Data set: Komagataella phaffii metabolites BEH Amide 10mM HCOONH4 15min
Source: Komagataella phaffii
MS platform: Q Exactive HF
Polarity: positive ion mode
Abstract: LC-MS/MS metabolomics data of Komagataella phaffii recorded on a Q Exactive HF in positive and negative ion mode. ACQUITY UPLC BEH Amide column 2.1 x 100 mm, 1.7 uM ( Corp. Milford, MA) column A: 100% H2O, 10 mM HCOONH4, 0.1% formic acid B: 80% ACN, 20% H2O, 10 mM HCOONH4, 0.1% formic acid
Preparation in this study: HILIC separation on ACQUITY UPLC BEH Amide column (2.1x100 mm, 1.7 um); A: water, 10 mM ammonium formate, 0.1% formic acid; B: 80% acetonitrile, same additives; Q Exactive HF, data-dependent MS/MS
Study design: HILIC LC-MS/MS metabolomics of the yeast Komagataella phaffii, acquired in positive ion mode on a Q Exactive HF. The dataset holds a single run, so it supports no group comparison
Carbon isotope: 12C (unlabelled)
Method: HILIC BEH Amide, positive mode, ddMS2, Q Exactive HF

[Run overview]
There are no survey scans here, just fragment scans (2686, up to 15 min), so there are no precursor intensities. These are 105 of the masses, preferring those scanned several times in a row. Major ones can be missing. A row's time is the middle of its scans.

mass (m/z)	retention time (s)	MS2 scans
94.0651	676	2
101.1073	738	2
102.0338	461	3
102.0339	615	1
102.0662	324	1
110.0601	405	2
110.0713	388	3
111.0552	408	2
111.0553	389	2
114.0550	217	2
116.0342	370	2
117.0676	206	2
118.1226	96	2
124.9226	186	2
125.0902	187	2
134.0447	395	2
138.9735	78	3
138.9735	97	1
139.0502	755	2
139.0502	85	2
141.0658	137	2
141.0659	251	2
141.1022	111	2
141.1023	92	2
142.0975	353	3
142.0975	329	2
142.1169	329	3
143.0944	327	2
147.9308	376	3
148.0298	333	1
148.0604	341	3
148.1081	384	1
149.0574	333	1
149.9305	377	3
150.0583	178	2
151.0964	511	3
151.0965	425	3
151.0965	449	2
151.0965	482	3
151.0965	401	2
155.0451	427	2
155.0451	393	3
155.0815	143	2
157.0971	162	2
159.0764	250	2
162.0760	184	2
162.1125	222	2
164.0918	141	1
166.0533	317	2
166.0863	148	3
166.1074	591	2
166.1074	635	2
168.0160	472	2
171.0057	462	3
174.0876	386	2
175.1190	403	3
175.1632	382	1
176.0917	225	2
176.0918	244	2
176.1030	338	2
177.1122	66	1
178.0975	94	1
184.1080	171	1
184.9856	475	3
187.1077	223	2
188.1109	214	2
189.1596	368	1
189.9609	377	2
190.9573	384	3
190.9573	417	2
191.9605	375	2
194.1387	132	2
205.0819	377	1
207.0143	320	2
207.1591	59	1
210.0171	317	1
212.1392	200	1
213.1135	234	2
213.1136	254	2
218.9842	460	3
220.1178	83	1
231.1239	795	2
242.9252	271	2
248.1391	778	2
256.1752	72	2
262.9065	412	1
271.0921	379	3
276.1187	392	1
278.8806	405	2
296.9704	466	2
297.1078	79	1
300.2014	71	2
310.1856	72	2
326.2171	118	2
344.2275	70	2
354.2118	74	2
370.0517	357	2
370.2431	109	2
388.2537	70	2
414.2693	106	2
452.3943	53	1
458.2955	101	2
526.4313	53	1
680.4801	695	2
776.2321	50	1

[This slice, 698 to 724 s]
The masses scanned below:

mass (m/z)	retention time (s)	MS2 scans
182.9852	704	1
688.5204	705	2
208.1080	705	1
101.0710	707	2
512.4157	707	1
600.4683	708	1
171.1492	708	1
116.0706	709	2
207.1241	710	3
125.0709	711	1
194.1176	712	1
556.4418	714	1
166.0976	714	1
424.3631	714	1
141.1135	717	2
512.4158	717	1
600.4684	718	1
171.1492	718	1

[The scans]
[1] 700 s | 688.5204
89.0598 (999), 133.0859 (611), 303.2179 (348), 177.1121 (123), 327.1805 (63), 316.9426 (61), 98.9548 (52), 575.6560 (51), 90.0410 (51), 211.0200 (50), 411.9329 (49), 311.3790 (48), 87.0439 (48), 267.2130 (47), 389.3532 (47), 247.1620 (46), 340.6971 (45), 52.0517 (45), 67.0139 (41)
Tentatively CCCCCCCCCCCCOCCOCCOCCOCCOCCOCCOCCOCCOCCOCCOCCO or a related isomer (C34H70O12, [M+NH4]+). (p = 0.64). Likely class: Organooxygen compounds.
Annotated peaks:
- m/z 327.1805 C17H27O6+
- m/z 177.1121 C8H17O4+
- m/z 133.0859 C6H13O3+
- m/z 89.0598 C4H9O2+
- m/z 87.0439 C4H7O2+

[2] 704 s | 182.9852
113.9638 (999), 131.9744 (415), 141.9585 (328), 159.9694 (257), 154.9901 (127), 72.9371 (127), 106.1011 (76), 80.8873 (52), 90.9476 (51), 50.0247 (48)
Likely inorganic or metal-containing ion. (p = 0.80)

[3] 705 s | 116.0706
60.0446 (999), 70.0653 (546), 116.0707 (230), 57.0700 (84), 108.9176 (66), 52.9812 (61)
Likely formula C5H9NO2 ([M+H]+, ion C5H10NO2+). (p = 0.93).
Chance of each structure for C5H9NO2 [M+H]+:
- 2-(azetidin-1-yl)acetic acid, O=C(O)CN1CCC1 (0.11)
- Proline, O=C(O)C1CCCN1 (0.04)
- 4-amino-5-hydroxypent-1-en-3-one, C=CC(=O)C(N)CO (0.03)
- none of these (0.82)
Annotated peaks:
- m/z 116.0707 precursor
- m/z 70.0653 C4H8N+ (CH2O2 lost)
- m/z 60.0446 C2H6NO+ (C3H4O lost)
- m/z 57.0700 C4H9+ (CHNO2 lost)

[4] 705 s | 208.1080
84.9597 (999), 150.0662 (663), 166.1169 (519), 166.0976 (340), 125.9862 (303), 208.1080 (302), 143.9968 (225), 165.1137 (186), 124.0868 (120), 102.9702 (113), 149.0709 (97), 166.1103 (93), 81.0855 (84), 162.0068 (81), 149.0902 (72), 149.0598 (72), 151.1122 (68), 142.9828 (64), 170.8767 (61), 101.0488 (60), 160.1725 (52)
Likely formula C10H13N3O2 ([M+H]+, ion C10H14N3O2+). Much of the strong signal is not assigned to this ion.

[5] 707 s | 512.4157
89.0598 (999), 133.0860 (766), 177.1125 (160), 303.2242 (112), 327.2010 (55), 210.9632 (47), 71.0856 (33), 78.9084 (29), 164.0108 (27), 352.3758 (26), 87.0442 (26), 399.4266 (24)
Likely formula C26H54O8 ([M+NH4]+, ion C26H58NO8+). (p = 0.95). Likely class: Organooxygen compounds.
Annotated peaks:
- m/z 327.2010 C14H31O8+
- m/z 177.1125 C8H17O4+
- m/z 133.0860 C6H13O3+
- m/z 89.0598 C4H9O2+

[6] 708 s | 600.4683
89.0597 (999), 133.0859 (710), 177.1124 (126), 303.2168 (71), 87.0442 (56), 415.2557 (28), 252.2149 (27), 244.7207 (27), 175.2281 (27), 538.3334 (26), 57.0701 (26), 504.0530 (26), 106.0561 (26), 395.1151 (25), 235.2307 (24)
Polidocanol, CCCCCCCCCCCCOCCOCCOCCOCCOCCOCCOCCOCCOCCO or a close isomer (C30H62O10, [M+NH4]+). (p = 0.97). Likely class: Organooxygen compounds.
Chance of each structure for C30H62O10 [M+NH4]+:
- Polidocanol, CCCCCCCCCCCCOCCOCCOCCOCCOCCOCCOCCOCCOCCO (0.43)
- none of these (0.57)
Annotated peaks:
- m/z 303.2168 C16H31O5+
- m/z 177.1124 C8H17O4+
- m/z 133.0859 C6H13O3+
- m/z 89.0597 C4H9O2+
- m/z 87.0442 C4H7O2+

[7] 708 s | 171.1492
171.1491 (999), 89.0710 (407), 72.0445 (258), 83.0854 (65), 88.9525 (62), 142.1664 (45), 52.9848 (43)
Tentatively 3-Cyclohexyl-1,1-dimethylurea, CN(C)C(=O)NC1CCCCC1 or a related isomer (C9H18N2O, [M+H]+). (p = 0.57).
Chance of each structure for C9H18N2O [M+H]+:
- 3-Cyclohexyl-1,1-dimethylurea, CN(C)C(=O)NC1CCCCC1 (0.33)
- none of these (0.67)
Annotated peaks:
- m/z 171.1491 precursor
- m/z 89.0710 C3H9N2O+ (C6H10 lost)
- m/z 83.0854 C6H11+ (C3H8N2O lost)
- m/z 72.0445 C3H6NO+ (C6H13N lost)

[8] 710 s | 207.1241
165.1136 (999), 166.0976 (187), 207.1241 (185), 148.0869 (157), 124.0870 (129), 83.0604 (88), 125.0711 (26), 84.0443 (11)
Likely formula C10H14N4O ([M+H]+, ion C10H15N4O+). (p = 0.81).
Annotated peaks:
- m/z 207.1241 precursor
- m/z 166.0976 C8H12N3O+ (C2H3N lost)
- m/z 165.1136 C8H13N4+ (C2H2O lost)
- m/z 148.0869 C8H10N3+ (C2H5NO lost)
- m/z 124.0870 C6H10N3+ (C4H5NO lost)
- m/z 83.0604 C4H7N2+

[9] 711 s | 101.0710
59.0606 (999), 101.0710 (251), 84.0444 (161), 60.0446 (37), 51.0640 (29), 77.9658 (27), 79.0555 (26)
Likely formula C4H8N2O ([M+H]+, ion C4H9N2O+). (p = 0.80).
Chance of each structure for C4H8N2O [M+H]+:
- N-(1-aminoethylidene)acetamide, CC(=O)N=C(C)N (0.13)
- N-(methyliminomethyl)acetamide, CN=CNC(C)=O (0.05)
- none of these (0.82)
Annotated peaks:
- m/z 101.0710 precursor
- m/z 84.0444 C4H6NO+ (NH3 lost)
- m/z 59.0606 C2H7N2+ (C2H2O lost)

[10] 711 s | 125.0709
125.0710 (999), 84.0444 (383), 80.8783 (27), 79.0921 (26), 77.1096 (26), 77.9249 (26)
Composition C6H9N2O+; not identified further. (p = 0.99).
Annotated peaks:
- m/z 125.0710 precursor
- m/z 84.0444 C4H6NO+ (C2H3N lost)

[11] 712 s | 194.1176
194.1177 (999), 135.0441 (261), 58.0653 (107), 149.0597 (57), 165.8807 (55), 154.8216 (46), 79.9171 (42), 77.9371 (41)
Likely formula C11H15NO2 ([M+H]+, ion C11H16NO2+). (p = 0.96).
Chance of each structure for C11H15NO2 [M+H]+:
- 1,3-Benzodioxolylbutanamine, CCC(N)Cc1ccc2c(c1)OCO2 (0.14)
- CC(N)C(C)c1ccc2cc1OCO2 (0.04)
- none of these (0.82)
Annotated peaks:
- m/z 194.1177 precursor
- m/z 149.0597 C9H9O2+ (C2H7N lost)
- m/z 135.0441 C8H7O2+ (C3H9N lost)
- m/z 58.0653 C3H8N+

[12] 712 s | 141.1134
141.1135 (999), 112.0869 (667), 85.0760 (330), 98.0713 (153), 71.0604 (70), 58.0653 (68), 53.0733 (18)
[M+H]+, C6H12N4, C1N2CN3CN1CN(C2)C3, Methenamine [level 2].
Annotated peaks:
- m/z 141.1135 precursor
- m/z 112.0869 C5H10N3+ (CH3N lost)
- m/z 98.0713 C4H8N3+ (C2H5N lost)
- m/z 85.0760 C4H9N2+ (C2H4N2 lost)
- m/z 71.0604 C3H7N2+ (C3H6N2 lost)
- m/z 58.0653 C3H8N+ (C3H5N3 lost)

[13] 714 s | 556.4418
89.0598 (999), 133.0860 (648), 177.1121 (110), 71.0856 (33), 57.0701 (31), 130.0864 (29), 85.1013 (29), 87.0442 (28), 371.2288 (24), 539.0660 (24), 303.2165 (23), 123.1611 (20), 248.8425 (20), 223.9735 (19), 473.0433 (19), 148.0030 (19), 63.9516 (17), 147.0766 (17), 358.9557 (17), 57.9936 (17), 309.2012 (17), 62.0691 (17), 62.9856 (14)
Tentatively Octaethylene glycol monododecyl ether, CCCCCCCCCCCCOCCOCCOCCOCCOCCOCCOCCOCCO or a related isomer (C28H58O9, [M+NH4]+). (p = 0.52).
Chance of each structure for C28H58O9 [M+NH4]+:
- Octaethylene glycol monododecyl ether, CCCCCCCCCCCCOCCOCCOCCOCCOCCOCCOCCOCCO (0.41)
- none of these (0.59)
Annotated peaks:
- m/z 177.1121 C8H17O4+
- m/z 133.0860 C6H13O3+
- m/z 89.0598 C4H9O2+

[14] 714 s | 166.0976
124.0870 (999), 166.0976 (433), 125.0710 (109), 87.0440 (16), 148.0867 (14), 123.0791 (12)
Likely formula C8H11N3O ([M+H]+, ion C8H12N3O+). (p = 1.00). Likely class: Organonitrogen compounds.
Chance of each structure for C8H11N3O [M+H]+:
- N-(4,6-dimethylpyrimidin-2-yl)acetamide, CC(=O)Nc1nc(C)cc(C)n1 (0.05)
- N-(2,5-dimethylpyrimidin-4-yl)acetamide, CC(=O)Nc1nc(C)ncc1C (in silico) (0.05)
- none of these (0.90)
Annotated peaks:
- m/z 166.0976 precursor
- m/z 125.0710 C6H9N2O+ (C2H3N lost)
- m/z 124.0870 C6H10N3+ (C2H2O lost)

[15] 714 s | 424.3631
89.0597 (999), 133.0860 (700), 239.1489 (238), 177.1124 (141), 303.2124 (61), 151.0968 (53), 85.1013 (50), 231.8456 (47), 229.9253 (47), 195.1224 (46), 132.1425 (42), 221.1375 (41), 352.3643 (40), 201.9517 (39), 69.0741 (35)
Laureth-5, CCCCCCCCCCCCOCCOCCOCCOCCOCCO or a close isomer (C22H46O6, [M+NH4]+). (p = 0.91).
Chance of each structure for C22H46O6 [M+NH4]+:
- Laureth-5, CCCCCCCCCCCCOCCOCCOCCOCCOCCO (0.39)
- none of these (0.61)
Annotated peaks:
- m/z 239.1489 C10H23O6+
- m/z 195.1224 C8H19O5+
- m/z 151.0968 C6H15O4+
- m/z 85.1013 C6H13+

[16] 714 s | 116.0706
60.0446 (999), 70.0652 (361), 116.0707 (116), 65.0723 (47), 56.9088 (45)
Likely formula C5H9NO2 ([M+H]+, ion C5H10NO2+). (p = 0.94).
Chance of each structure for C5H9NO2 [M+H]+:
- 2-(azetidin-1-yl)acetic acid, O=C(O)CN1CCC1 (0.07)
- 4-hydroxy-2-methylpyrrolidin-3-one, CC1NCC(O)C1=O (0.05)
- Proline, O=C(O)C1CCCN1 (0.04)
- none of these (0.84)
Annotated peaks:
- m/z 116.0707 precursor
- m/z 70.0652 C4H8N+ (CH2O2 lost)
- m/z 60.0446 C2H6NO+ (C3H4O lost)

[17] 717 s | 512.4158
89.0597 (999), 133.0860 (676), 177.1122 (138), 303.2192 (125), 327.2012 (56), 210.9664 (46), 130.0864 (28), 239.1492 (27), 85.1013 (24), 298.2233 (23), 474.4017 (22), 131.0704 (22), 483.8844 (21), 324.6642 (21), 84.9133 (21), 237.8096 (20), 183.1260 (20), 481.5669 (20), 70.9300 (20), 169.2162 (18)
Likely formula C26H54O8 ([M+NH4]+, ion C26H58NO8+). (p = 0.94). Likely class: Organooxygen compounds.
Annotated peaks:
- m/z 327.2012 C14H31O8+
- m/z 177.1122 C8H17O4+
- m/z 133.0860 C6H13O3+
- m/z 89.0597 C4H9O2+

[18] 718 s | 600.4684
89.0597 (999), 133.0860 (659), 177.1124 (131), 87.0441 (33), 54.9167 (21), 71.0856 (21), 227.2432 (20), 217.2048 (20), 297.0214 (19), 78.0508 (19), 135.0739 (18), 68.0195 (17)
Polidocanol, CCCCCCCCCCCCOCCOCCOCCOCCOCCOCCOCCOCCOCCO or a close isomer (C30H62O10, [M+NH4]+). (p = 0.98).
Chance of each structure for C30H62O10 [M+NH4]+:
- Polidocanol, CCCCCCCCCCCCOCCOCCOCCOCCOCCOCCOCCOCCOCCO (0.44)
- none of these (0.56)
Annotated peaks:
- m/z 177.1124 C8H17O4+
- m/z 133.0860 C6H13O3+
- m/z 89.0597 C4H9O2+

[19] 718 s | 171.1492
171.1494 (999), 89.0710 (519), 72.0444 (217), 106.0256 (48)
Likely formula C9H18N2O ([M+H]+, ion C9H19N2O+). (p = 0.92).
Chance of each structure for C9H18N2O [M+H]+:
- 3-Cyclohexyl-1,1-dimethylurea, CN(C)C(=O)NC1CCCCC1 (0.14)
- 3-butyl-2,3,6,7-tetrahydro-1,4-oxazepin-5-amine, CCCCC1COCCC(N)=N1 (0.03)
- none of these (0.83)
Annotated peaks:
- m/z 171.1494 precursor
- m/z 89.0710 C3H9N2O+ (C6H10 lost)
- m/z 72.0444 C3H6NO+ (C6H13N lost)

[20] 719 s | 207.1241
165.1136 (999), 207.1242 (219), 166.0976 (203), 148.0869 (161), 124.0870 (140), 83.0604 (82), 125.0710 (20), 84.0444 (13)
Likely formula C10H14N4O ([M+H]+, ion C10H15N4O+). (p = 0.81).
Annotated peaks:
- m/z 207.1242 precursor
- m/z 166.0976 C8H12N3O+ (C2H3N lost)
- m/z 165.1136 C8H13N4+ (C2H2O lost)
- m/z 148.0869 C8H10N3+ (C2H5NO lost)
- m/z 124.0870 C6H10N3+ (C4H5NO lost)
- m/z 83.0604 C4H7N2+

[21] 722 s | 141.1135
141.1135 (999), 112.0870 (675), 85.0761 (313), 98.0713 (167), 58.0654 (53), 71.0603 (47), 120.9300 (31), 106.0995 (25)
Methenamine, C6H12N4, [M+H]+, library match (level 2). SMILES N12CN3CN(C1)CN(C2)C3. (Triazinanes).
Annotated peaks:
- m/z 141.1135 precursor
- m/z 112.0870 C5H10N3+ (CH3N lost)
- m/z 98.0713 C4H8N3+ (C2H5N lost)
- m/z 85.0761 C4H9N2+ (C2H4N2 lost)
- m/z 71.0603 C3H7N2+ (C3H6N2 lost)
- m/z 58.0654 C3H8N+ (C3H5N3 lost)

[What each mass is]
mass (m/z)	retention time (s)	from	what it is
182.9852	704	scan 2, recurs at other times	probably an inorganic or metal-containing ion (perhaps background, or a peak's tail)
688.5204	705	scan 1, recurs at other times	tentatively CCCCCCCCCCCCOCCOCCOCCOCCOCCOCCOCCOCCOCCOCCOCCO or an isomer, C34H70O12 [M+NH4]+, usually a lab contaminant (perhaps background, or a peak's tail)
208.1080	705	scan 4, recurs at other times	probably C10H13N3O2 [M+H]+ (the spectrum may be mixed) (perhaps background, or a peak's tail)
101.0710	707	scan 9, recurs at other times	probably C4H8N2O [M+H]+ (perhaps background, or a peak's tail)
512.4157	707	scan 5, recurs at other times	probably C26H54O8 [M+NH4]+ (perhaps background, or a peak's tail)
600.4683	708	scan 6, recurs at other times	Polidocanol or an isomer, C30H62O10 [M+NH4]+, usually a lab contaminant (perhaps background, or a peak's tail)
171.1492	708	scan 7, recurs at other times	tentatively 3-Cyclohexyl-1,1-dimethylurea or an isomer, C9H18N2O [M+H]+ (perhaps background, or a peak's tail)
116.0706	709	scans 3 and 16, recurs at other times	probably C5H9NO2 [M+H]+ (perhaps background, or a peak's tail)
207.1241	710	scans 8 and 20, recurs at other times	probably C10H14N4O [M+H]+ (perhaps background, or a peak's tail)
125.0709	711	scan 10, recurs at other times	C6H9N2O+ (perhaps background, or a peak's tail)
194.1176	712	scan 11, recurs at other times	probably C11H15NO2 [M+H]+ (perhaps background, or a peak's tail)
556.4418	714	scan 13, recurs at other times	tentatively Octaethylene glycol monododecyl ether or an isomer, C28H58O9 [M+NH4]+, usually a lab contaminant (perhaps background, or a peak's tail)
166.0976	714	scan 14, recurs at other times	probably C8H11N3O [M+H]+ (perhaps background, or a peak's tail)
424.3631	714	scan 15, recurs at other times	Laureth-5 or an isomer, C22H46O6 [M+NH4]+, usually a lab contaminant (perhaps background, or a peak's tail)
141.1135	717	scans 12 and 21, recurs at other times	putatively Methenamine, C6H12N4 [M+H]+, usually a lab contaminant (perhaps background, or a peak's tail)
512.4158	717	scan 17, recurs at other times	probably C26H54O8 [M+NH4]+ (perhaps background, or a peak's tail)
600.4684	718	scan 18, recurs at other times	Polidocanol or an isomer, C30H62O10 [M+NH4]+, usually a lab contaminant (perhaps background, or a peak's tail)
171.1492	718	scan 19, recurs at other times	probably C9H18N2O [M+H]+ (perhaps background, or a peak's tail)